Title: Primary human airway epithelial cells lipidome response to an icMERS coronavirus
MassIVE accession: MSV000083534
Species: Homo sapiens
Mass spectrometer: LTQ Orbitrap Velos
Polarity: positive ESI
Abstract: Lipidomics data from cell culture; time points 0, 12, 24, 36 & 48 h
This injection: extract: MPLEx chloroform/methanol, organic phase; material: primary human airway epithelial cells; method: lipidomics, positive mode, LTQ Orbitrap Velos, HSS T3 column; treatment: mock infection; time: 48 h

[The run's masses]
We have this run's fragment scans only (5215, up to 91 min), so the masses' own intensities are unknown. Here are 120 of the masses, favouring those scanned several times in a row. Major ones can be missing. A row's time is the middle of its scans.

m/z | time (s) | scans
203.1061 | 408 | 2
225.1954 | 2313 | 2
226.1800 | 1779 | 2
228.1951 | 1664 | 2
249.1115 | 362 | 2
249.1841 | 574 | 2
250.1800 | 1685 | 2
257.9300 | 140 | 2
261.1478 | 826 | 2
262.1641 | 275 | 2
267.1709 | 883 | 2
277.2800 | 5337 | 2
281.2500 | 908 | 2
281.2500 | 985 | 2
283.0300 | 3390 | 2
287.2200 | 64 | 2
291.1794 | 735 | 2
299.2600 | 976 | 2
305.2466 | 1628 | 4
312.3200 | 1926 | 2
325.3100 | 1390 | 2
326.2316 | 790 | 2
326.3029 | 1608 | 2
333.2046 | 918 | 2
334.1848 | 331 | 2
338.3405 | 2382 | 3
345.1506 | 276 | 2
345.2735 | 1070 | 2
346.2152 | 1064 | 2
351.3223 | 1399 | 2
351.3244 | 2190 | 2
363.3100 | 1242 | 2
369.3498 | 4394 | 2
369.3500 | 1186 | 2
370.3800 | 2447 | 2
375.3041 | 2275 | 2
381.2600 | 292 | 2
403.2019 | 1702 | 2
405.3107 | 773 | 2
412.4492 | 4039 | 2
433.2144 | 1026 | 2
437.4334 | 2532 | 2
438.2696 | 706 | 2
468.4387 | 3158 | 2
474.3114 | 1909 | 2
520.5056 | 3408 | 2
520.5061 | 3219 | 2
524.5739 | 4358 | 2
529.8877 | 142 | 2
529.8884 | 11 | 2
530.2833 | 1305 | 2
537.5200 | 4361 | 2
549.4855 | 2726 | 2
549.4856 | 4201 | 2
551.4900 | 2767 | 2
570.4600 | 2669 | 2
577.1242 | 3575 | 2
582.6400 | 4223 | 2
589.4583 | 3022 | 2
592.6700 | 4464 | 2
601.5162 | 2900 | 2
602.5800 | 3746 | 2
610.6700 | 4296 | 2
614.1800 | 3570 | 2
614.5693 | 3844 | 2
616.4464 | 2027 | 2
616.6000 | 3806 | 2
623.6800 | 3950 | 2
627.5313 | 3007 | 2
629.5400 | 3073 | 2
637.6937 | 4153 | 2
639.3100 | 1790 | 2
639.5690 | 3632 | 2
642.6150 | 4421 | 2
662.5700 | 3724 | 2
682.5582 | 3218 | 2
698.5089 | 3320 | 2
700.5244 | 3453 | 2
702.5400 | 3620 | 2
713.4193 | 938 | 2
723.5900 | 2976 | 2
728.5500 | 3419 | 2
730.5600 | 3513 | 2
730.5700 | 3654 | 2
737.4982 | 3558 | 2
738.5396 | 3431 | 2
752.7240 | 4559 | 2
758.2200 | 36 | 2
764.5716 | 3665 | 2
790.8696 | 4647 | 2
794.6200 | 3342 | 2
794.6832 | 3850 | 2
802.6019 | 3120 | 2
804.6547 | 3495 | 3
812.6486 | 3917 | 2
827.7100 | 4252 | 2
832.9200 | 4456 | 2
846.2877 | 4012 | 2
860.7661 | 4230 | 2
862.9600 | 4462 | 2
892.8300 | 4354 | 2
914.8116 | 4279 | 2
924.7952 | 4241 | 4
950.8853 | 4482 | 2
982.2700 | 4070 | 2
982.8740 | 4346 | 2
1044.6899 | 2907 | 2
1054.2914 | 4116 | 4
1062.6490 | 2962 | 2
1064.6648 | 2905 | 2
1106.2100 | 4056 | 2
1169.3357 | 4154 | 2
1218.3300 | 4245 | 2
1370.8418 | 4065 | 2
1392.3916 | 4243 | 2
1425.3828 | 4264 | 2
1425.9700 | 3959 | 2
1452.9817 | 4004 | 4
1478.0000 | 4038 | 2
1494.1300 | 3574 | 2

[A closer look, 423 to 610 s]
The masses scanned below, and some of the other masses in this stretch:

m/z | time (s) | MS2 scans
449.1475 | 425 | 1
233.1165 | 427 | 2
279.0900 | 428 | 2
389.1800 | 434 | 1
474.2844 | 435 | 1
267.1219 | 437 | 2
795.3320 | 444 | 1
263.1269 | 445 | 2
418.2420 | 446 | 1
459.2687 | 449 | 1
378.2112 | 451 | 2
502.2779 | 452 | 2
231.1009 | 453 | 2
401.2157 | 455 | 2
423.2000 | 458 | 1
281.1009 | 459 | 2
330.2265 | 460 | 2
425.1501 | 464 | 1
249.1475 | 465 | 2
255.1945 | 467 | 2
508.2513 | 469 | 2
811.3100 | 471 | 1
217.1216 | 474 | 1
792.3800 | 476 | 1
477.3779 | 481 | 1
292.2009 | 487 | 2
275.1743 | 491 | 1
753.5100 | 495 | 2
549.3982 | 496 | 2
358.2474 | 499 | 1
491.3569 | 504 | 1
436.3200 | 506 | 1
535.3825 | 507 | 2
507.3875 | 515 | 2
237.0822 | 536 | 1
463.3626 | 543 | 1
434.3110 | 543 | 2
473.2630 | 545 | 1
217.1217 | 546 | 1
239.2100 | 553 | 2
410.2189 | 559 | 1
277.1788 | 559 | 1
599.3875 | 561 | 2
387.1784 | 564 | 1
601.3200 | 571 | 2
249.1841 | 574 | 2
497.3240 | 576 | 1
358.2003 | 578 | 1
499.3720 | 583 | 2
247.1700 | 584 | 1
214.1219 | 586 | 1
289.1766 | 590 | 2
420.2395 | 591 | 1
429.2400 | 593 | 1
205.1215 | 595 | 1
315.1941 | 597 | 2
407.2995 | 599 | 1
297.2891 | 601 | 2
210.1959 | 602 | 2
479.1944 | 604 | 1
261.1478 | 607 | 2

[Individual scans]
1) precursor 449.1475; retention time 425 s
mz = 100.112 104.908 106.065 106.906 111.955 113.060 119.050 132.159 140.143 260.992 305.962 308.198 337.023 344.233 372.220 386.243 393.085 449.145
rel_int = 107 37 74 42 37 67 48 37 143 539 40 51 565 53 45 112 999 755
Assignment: Losses from the precursor: C4H8 to 393.085. Small ions: 140.143 C9H18N+, 113.060 C6H9O2+, 106.065 C7H8N+, 100.112 C6H14N+. Tentative formulas, best first: C20H25N4O6S+, score 0.17.

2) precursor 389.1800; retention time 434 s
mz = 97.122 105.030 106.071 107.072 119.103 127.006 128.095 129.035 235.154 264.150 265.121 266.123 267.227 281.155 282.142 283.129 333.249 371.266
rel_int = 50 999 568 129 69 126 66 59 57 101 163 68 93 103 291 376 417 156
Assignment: Best ion formula, uncertain: C19H25N4O5+.

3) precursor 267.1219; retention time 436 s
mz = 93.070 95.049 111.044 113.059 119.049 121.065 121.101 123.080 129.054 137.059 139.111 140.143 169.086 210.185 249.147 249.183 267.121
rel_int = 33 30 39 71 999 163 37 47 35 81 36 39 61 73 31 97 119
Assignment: Best ion formula, uncertain: C14H19O5+.
Annotated peaks:
m/z 113.059 C6H9O2+
m/z 119.049 C8H7O+
m/z 121.065 C8H9O+
m/z 123.080 C8H11O+
m/z 137.059 C8H9O2+
m/z 169.086 C9H13O3+ loss of C5H6O2
m/z 267.121 C14H19O5+ precursor

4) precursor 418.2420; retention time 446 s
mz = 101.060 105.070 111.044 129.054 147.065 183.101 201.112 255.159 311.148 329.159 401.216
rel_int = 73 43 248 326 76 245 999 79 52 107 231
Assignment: Tentative: (AA-BD)2 cylic (C20H32O8, [M+NH4]+), C1(=O)CCCCC(=O)OCCCCOC(=O)CCCCC(=O)OCCCCO1, or a close isomer.
Annotated peaks:
m/z 101.060 C5H9O2+
m/z 111.044 C6H7O2+
m/z 129.054 C6H9O3+
m/z 147.065 C6H11O4+
m/z 183.101 C10H15O3+
m/z 201.112 C10H17O4+
m/z 255.159 C14H23O4+
m/z 401.216 C20H33O8+ loss of NH3

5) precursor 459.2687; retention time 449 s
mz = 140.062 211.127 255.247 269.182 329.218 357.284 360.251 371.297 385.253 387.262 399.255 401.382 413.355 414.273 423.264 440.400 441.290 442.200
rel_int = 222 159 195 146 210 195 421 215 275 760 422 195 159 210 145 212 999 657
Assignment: Best ion formula, uncertain: C22H39N2O8+. Another ion of the same compound would help confirm this.

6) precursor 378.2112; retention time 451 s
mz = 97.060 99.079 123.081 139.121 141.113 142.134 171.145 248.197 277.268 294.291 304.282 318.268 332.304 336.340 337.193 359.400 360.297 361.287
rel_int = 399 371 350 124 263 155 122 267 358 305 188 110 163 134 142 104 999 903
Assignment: Small ions: 141.113 C6H13N4+, 123.081 C8H11O+.

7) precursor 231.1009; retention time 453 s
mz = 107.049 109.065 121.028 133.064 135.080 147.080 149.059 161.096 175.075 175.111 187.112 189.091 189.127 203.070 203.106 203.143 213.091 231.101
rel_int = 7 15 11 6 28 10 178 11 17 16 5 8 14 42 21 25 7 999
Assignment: The ion is C14H15O3+.
Annotated peaks:
m/z 109.065 C7H9O+
m/z 121.028 C7H5O2+
m/z 135.080 C9H11O+ loss of C5H4O2
m/z 147.080 C10H11O+ loss of C4H4O2
m/z 149.059 C9H9O2+ loss of C5H6O
m/z 161.096 C11H13O+ loss of C3H2O2
m/z 175.075 C11H11O2+ loss of C3H4O
m/z 175.111 C12H15O+ loss of C2O2
m/z 189.091 C12H13O2+ loss of C2H2O
m/z 203.070 C12H11O3+ loss of C2H4
m/z 203.106 C13H15O2+ loss of CO
m/z 231.101 C14H15O3+ precursor

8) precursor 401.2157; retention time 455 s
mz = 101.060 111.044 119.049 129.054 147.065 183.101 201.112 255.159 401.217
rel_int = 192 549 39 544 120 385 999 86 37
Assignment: The ion is C20H33O8+. Class: Carboxylic acids and derivatives.
Annotated peaks:
m/z 101.060 C5H9O2+
m/z 111.044 C6H7O2+
m/z 129.054 C6H9O3+
m/z 147.065 C6H11O4+
m/z 183.101 C10H15O3+
m/z 201.112 C10H17O4+
m/z 255.159 C14H23O4+
m/z 401.217 C20H33O8+ precursor

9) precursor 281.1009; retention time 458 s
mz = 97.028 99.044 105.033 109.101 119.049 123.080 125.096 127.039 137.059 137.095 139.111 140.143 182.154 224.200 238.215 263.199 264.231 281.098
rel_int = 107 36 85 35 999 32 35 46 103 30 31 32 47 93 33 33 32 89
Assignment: The ion is C14H17O6+.
Annotated peaks:
m/z 97.028 C5H5O2+
m/z 105.033 C7H5O+
m/z 119.049 C8H7O+
m/z 127.039 C6H7O3+
m/z 137.059 C8H9O2+
m/z 281.098 C14H17O6+ precursor

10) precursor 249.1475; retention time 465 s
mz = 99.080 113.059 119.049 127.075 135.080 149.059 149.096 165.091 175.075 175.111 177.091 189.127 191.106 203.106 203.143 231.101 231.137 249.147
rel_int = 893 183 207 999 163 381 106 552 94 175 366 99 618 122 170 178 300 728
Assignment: The ion is C15H21O3+.
Annotated peaks:
m/z 99.080 C6H11O+
m/z 113.059 C6H9O2+
m/z 119.049 C8H7O+
m/z 127.075 C7H11O2+
m/z 135.080 C9H11O+
m/z 149.059 C9H9O2+
m/z 149.096 C10H13O+
m/z 165.091 C10H13O2+ loss of C5H8O
m/z 175.075 C11H11O2+ loss of C4H10O
m/z 175.111 C12H15O+ loss of C3H6O2
m/z 177.091 C11H13O2+ loss of C4H8O
m/z 189.127 C13H17O+ loss of C2H4O2
m/z 191.106 C12H15O2+ loss of C3H6O
m/z 203.106 C13H15O2+ loss of C2H6O
m/z 203.143 C14H19O+ loss of CH2O2
m/z 231.137 C15H19O2+ loss of H2O
m/z 249.147 C15H21O3+ precursor

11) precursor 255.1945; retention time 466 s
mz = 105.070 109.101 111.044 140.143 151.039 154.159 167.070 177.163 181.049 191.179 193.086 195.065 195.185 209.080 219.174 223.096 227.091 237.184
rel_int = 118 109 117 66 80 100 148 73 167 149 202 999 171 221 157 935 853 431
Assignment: Best ion formula, uncertain: C15H27O3+. Another ion of the same compound would help confirm this. Much of the strong signal is not assigned to this ion.

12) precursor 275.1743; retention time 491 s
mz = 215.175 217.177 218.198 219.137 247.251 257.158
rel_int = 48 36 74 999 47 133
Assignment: The ion is C16H23N2O2+. Another ion of the same compound would help confirm this.
Annotated peaks:
m/z 219.137 C14H19O2+ loss of C2H4N2

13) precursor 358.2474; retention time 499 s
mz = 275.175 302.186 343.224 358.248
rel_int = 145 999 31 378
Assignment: Likely formula C21H31N3O2 ([M+H]+, ion C21H32N3O2+).
Annotated peaks:
m/z 275.175 C16H23N2O2+ loss of C5H9N
m/z 302.186 C17H24N3O2+ loss of C4H8
m/z 358.248 C21H32N3O2+ precursor

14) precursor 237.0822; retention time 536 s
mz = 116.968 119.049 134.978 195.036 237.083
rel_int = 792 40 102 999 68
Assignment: Likely inorganic or metal-containing ion.

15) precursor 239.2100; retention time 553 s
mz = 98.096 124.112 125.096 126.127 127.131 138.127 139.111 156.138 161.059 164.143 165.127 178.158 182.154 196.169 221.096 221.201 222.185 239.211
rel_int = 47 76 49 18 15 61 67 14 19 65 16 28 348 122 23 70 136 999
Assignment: Likely formula C14H26N2O ([M+H]+, ion C14H27N2O+).
Annotated peaks:
m/z 98.096 C6H12N+
m/z 124.112 C8H14N+
m/z 125.096 C8H13O+
m/z 126.127 C8H16N+
m/z 138.127 C9H16N+
m/z 139.111 C9H15O+
m/z 164.143 C11H18N+ loss of C3H9NO
m/z 165.127 C11H17O+ loss of C3H10N2
m/z 178.158 C12H20N+ loss of C2H7NO
m/z 182.154 C11H20NO+ loss of C3H7N
m/z 196.169 C12H22NO+ loss of C2H5N
m/z 221.201 C14H25N2+ loss of H2O
m/z 222.185 C14H24NO+ loss of NH3
m/z 239.211 C14H27N2O+ precursor

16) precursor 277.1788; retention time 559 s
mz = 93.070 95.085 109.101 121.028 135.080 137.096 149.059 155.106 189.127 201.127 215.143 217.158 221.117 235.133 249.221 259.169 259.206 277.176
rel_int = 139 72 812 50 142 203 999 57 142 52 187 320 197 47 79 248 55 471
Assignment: The ion is C17H25O3+.
Annotated peaks:
m/z 93.070 C7H9+
m/z 95.085 C7H11+
m/z 109.101 C8H13+
m/z 121.028 C7H5O2+
m/z 135.080 C9H11O+
m/z 137.096 C9H13O+
m/z 149.059 C9H9O2+
m/z 155.106 C9H15O2+
m/z 189.127 C13H17O+ loss of C4H8O2
m/z 201.127 C14H17O+ loss of C3H8O2
m/z 215.143 C15H19O+ loss of C2H6O2
m/z 217.158 C15H21O+ loss of C2H4O2
m/z 221.117 C13H17O3+ loss of C4H8
m/z 235.133 C14H19O3+ loss of C3H6
m/z 259.169 C17H23O2+ loss of H2O
m/z 277.176 C17H25O3+ precursor

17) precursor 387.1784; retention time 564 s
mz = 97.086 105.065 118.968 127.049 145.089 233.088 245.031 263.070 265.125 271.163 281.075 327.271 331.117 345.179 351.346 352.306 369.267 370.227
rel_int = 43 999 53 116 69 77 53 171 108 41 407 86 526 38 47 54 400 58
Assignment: Losses from the precursor: C4H8 to 331.117. Small ions: 127.049 C5H7N2O2+, 105.065 C3H9N2O2+.

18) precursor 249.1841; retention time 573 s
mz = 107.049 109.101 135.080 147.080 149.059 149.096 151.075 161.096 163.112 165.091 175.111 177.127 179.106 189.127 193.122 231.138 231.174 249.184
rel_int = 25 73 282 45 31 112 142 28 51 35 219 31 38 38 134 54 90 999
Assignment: The ion is C16H25O2+.
Annotated peaks:
m/z 107.049 C7H7O+
m/z 109.101 C8H13+
m/z 135.080 C9H11O+
m/z 147.080 C10H11O+
m/z 149.059 C9H9O2+
m/z 149.096 C10H13O+
m/z 151.075 C9H11O2+ loss of C7H14
m/z 161.096 C11H13O+ loss of C5H12O
m/z 163.112 C11H15O+ loss of C5H10O
m/z 165.091 C10H13O2+ loss of C6H12
m/z 175.111 C12H15O+ loss of C4H10O
m/z 177.127 C12H17O+ loss of C4H8O
m/z 179.106 C11H15O2+ loss of C5H10
m/z 189.127 C13H17O+ loss of C3H8O
m/z 193.122 C12H17O2+ loss of C4H8
m/z 231.174 C16H23O+ loss of H2O
m/z 249.184 C16H25O2+ precursor

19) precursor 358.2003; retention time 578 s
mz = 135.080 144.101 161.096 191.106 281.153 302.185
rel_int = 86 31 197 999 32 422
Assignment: The ion is C21H28NO4+.
Annotated peaks:
m/z 135.080 C9H11O+
m/z 161.096 C11H13O+
m/z 191.106 C12H15O2+
m/z 302.185 C19H26O3+•

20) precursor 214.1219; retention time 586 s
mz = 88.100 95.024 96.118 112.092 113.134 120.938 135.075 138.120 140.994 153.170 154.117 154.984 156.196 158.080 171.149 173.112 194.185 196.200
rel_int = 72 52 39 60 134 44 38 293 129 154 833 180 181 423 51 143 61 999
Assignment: Unassigned.

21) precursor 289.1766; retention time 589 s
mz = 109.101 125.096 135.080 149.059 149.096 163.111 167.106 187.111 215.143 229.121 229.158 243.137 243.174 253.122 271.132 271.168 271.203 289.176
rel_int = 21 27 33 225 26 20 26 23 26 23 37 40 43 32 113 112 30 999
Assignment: Small ions: 109.101 C8H13+.

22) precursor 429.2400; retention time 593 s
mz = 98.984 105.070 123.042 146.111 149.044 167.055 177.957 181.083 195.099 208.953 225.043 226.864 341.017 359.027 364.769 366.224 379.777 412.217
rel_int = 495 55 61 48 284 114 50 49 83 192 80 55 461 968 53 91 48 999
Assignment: Likely siloxane background ion.

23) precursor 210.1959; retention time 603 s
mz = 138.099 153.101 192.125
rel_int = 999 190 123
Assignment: The ion is C12H24N3+. This scan alone may not settle the call. Much of the strong signal is not assigned to this ion.

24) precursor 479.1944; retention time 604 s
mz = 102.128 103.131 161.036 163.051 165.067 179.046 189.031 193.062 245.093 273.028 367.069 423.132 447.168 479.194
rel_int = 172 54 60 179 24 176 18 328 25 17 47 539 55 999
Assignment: Best ion formula, uncertain: C21H37O8P2+.
Annotated peaks:
m/z 161.036 C6H10O3P+
m/z 163.051 C6H12O3P+
m/z 165.067 C6H14O3P+
m/z 179.046 C6H12O4P+
m/z 193.062 C7H14O4P+
m/z 245.093 C11H18O4P+
m/z 367.069 C13H21O8P2+
m/z 423.132 C17H29O8P2+ loss of C4H8
m/z 447.168 C20H33O7P2+ loss of CH4O
m/z 479.194 C21H37O8P2+ precursor

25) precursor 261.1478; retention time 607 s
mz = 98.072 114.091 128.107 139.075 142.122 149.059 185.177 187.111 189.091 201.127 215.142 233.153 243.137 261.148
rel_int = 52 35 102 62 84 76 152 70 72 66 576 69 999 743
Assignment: Likely formula C16H20O3 ([M+H]+, ion C16H21O3+).
Annotated peaks:
m/z 139.075 C8H11O2+
m/z 149.059 C9H9O2+
m/z 187.111 C13H15O+ loss of C3H6O2
m/z 189.091 C12H13O2+ loss of C4H8O
m/z 201.127 C14H17O+ loss of C2H4O2
m/z 215.142 C15H19O+ loss of CH2O2
m/z 233.153 C15H21O2+ loss of CO
m/z 243.137 C16H19O2+ loss of H2O
m/z 261.148 C16H21O3+ precursor

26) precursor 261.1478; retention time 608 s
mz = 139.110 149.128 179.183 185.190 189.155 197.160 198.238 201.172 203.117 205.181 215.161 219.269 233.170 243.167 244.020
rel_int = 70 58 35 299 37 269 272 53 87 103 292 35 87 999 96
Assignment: The ion is C16H21O3+. This scan alone may not settle the call. Much of the strong signal is not assigned to this ion.

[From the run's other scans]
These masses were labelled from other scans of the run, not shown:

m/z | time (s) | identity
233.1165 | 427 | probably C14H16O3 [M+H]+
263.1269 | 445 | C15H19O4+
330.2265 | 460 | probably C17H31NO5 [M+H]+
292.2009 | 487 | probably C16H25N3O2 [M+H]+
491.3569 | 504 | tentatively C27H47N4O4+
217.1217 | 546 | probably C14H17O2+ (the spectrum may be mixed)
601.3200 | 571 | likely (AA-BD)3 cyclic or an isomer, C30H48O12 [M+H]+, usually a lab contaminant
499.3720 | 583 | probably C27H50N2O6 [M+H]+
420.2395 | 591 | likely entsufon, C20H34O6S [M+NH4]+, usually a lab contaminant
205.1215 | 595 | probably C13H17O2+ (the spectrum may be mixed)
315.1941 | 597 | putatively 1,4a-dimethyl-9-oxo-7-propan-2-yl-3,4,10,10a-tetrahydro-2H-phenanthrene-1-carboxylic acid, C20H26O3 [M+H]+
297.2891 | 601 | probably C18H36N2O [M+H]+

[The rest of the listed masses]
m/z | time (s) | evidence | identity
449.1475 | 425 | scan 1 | no label
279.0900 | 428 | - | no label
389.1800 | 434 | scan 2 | tentatively C19H25N4O5+
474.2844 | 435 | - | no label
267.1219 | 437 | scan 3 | tentatively C14H19O5+
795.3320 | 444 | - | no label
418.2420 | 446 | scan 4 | tentatively (AA-BD)2 cylic or an isomer, C20H32O8 [M+NH4]+, usually a lab contaminant
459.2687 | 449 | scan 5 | tentatively C22H39N2O8+
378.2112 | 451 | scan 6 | no label
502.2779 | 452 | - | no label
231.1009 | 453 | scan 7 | C14H15O3+
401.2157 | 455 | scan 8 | C20H33O8+
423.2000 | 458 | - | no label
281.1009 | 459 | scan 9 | C14H17O6+
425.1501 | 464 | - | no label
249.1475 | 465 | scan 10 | C15H21O3+
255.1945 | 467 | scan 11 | tentatively C15H27O3+ (the spectrum may be mixed)
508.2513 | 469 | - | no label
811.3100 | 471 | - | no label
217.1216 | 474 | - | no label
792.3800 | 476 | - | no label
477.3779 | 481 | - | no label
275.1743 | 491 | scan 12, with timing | probably [M+H-NH3]+ of the molecule that gives 292.2009 (C16H25N3O2)
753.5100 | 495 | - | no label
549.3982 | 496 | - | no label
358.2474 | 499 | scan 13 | probably C21H31N3O2 [M+H]+
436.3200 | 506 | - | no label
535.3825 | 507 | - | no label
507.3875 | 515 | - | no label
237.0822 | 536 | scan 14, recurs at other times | probably an inorganic or metal-containing ion (perhaps background, or a peak's tail)
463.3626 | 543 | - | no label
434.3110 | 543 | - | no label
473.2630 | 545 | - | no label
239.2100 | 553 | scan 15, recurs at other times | probably C14H26N2O [M+H]+ (perhaps background, or a peak's tail)
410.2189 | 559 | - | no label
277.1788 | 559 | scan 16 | C17H25O3+
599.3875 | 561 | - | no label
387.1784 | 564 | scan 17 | no label
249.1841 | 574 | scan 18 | C16H25O2+
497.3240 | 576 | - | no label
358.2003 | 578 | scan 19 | C21H28NO4+
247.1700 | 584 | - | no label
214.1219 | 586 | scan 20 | no label
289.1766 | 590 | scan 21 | no label
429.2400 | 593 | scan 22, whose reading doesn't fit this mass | no label
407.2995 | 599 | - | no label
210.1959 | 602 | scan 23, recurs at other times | probably C12H24N3+ (the spectrum may be mixed) (perhaps background, or a peak's tail)
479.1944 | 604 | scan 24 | tentatively C21H37O8P2+
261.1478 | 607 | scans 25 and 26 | probably C16H20O3 [M+H]+

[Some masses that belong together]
- At 487 s, 2 masses probably come from one molecule, C16H25N3O2: 292.2009 [M+H]+ and 275.1743 [M+H-NH3]+.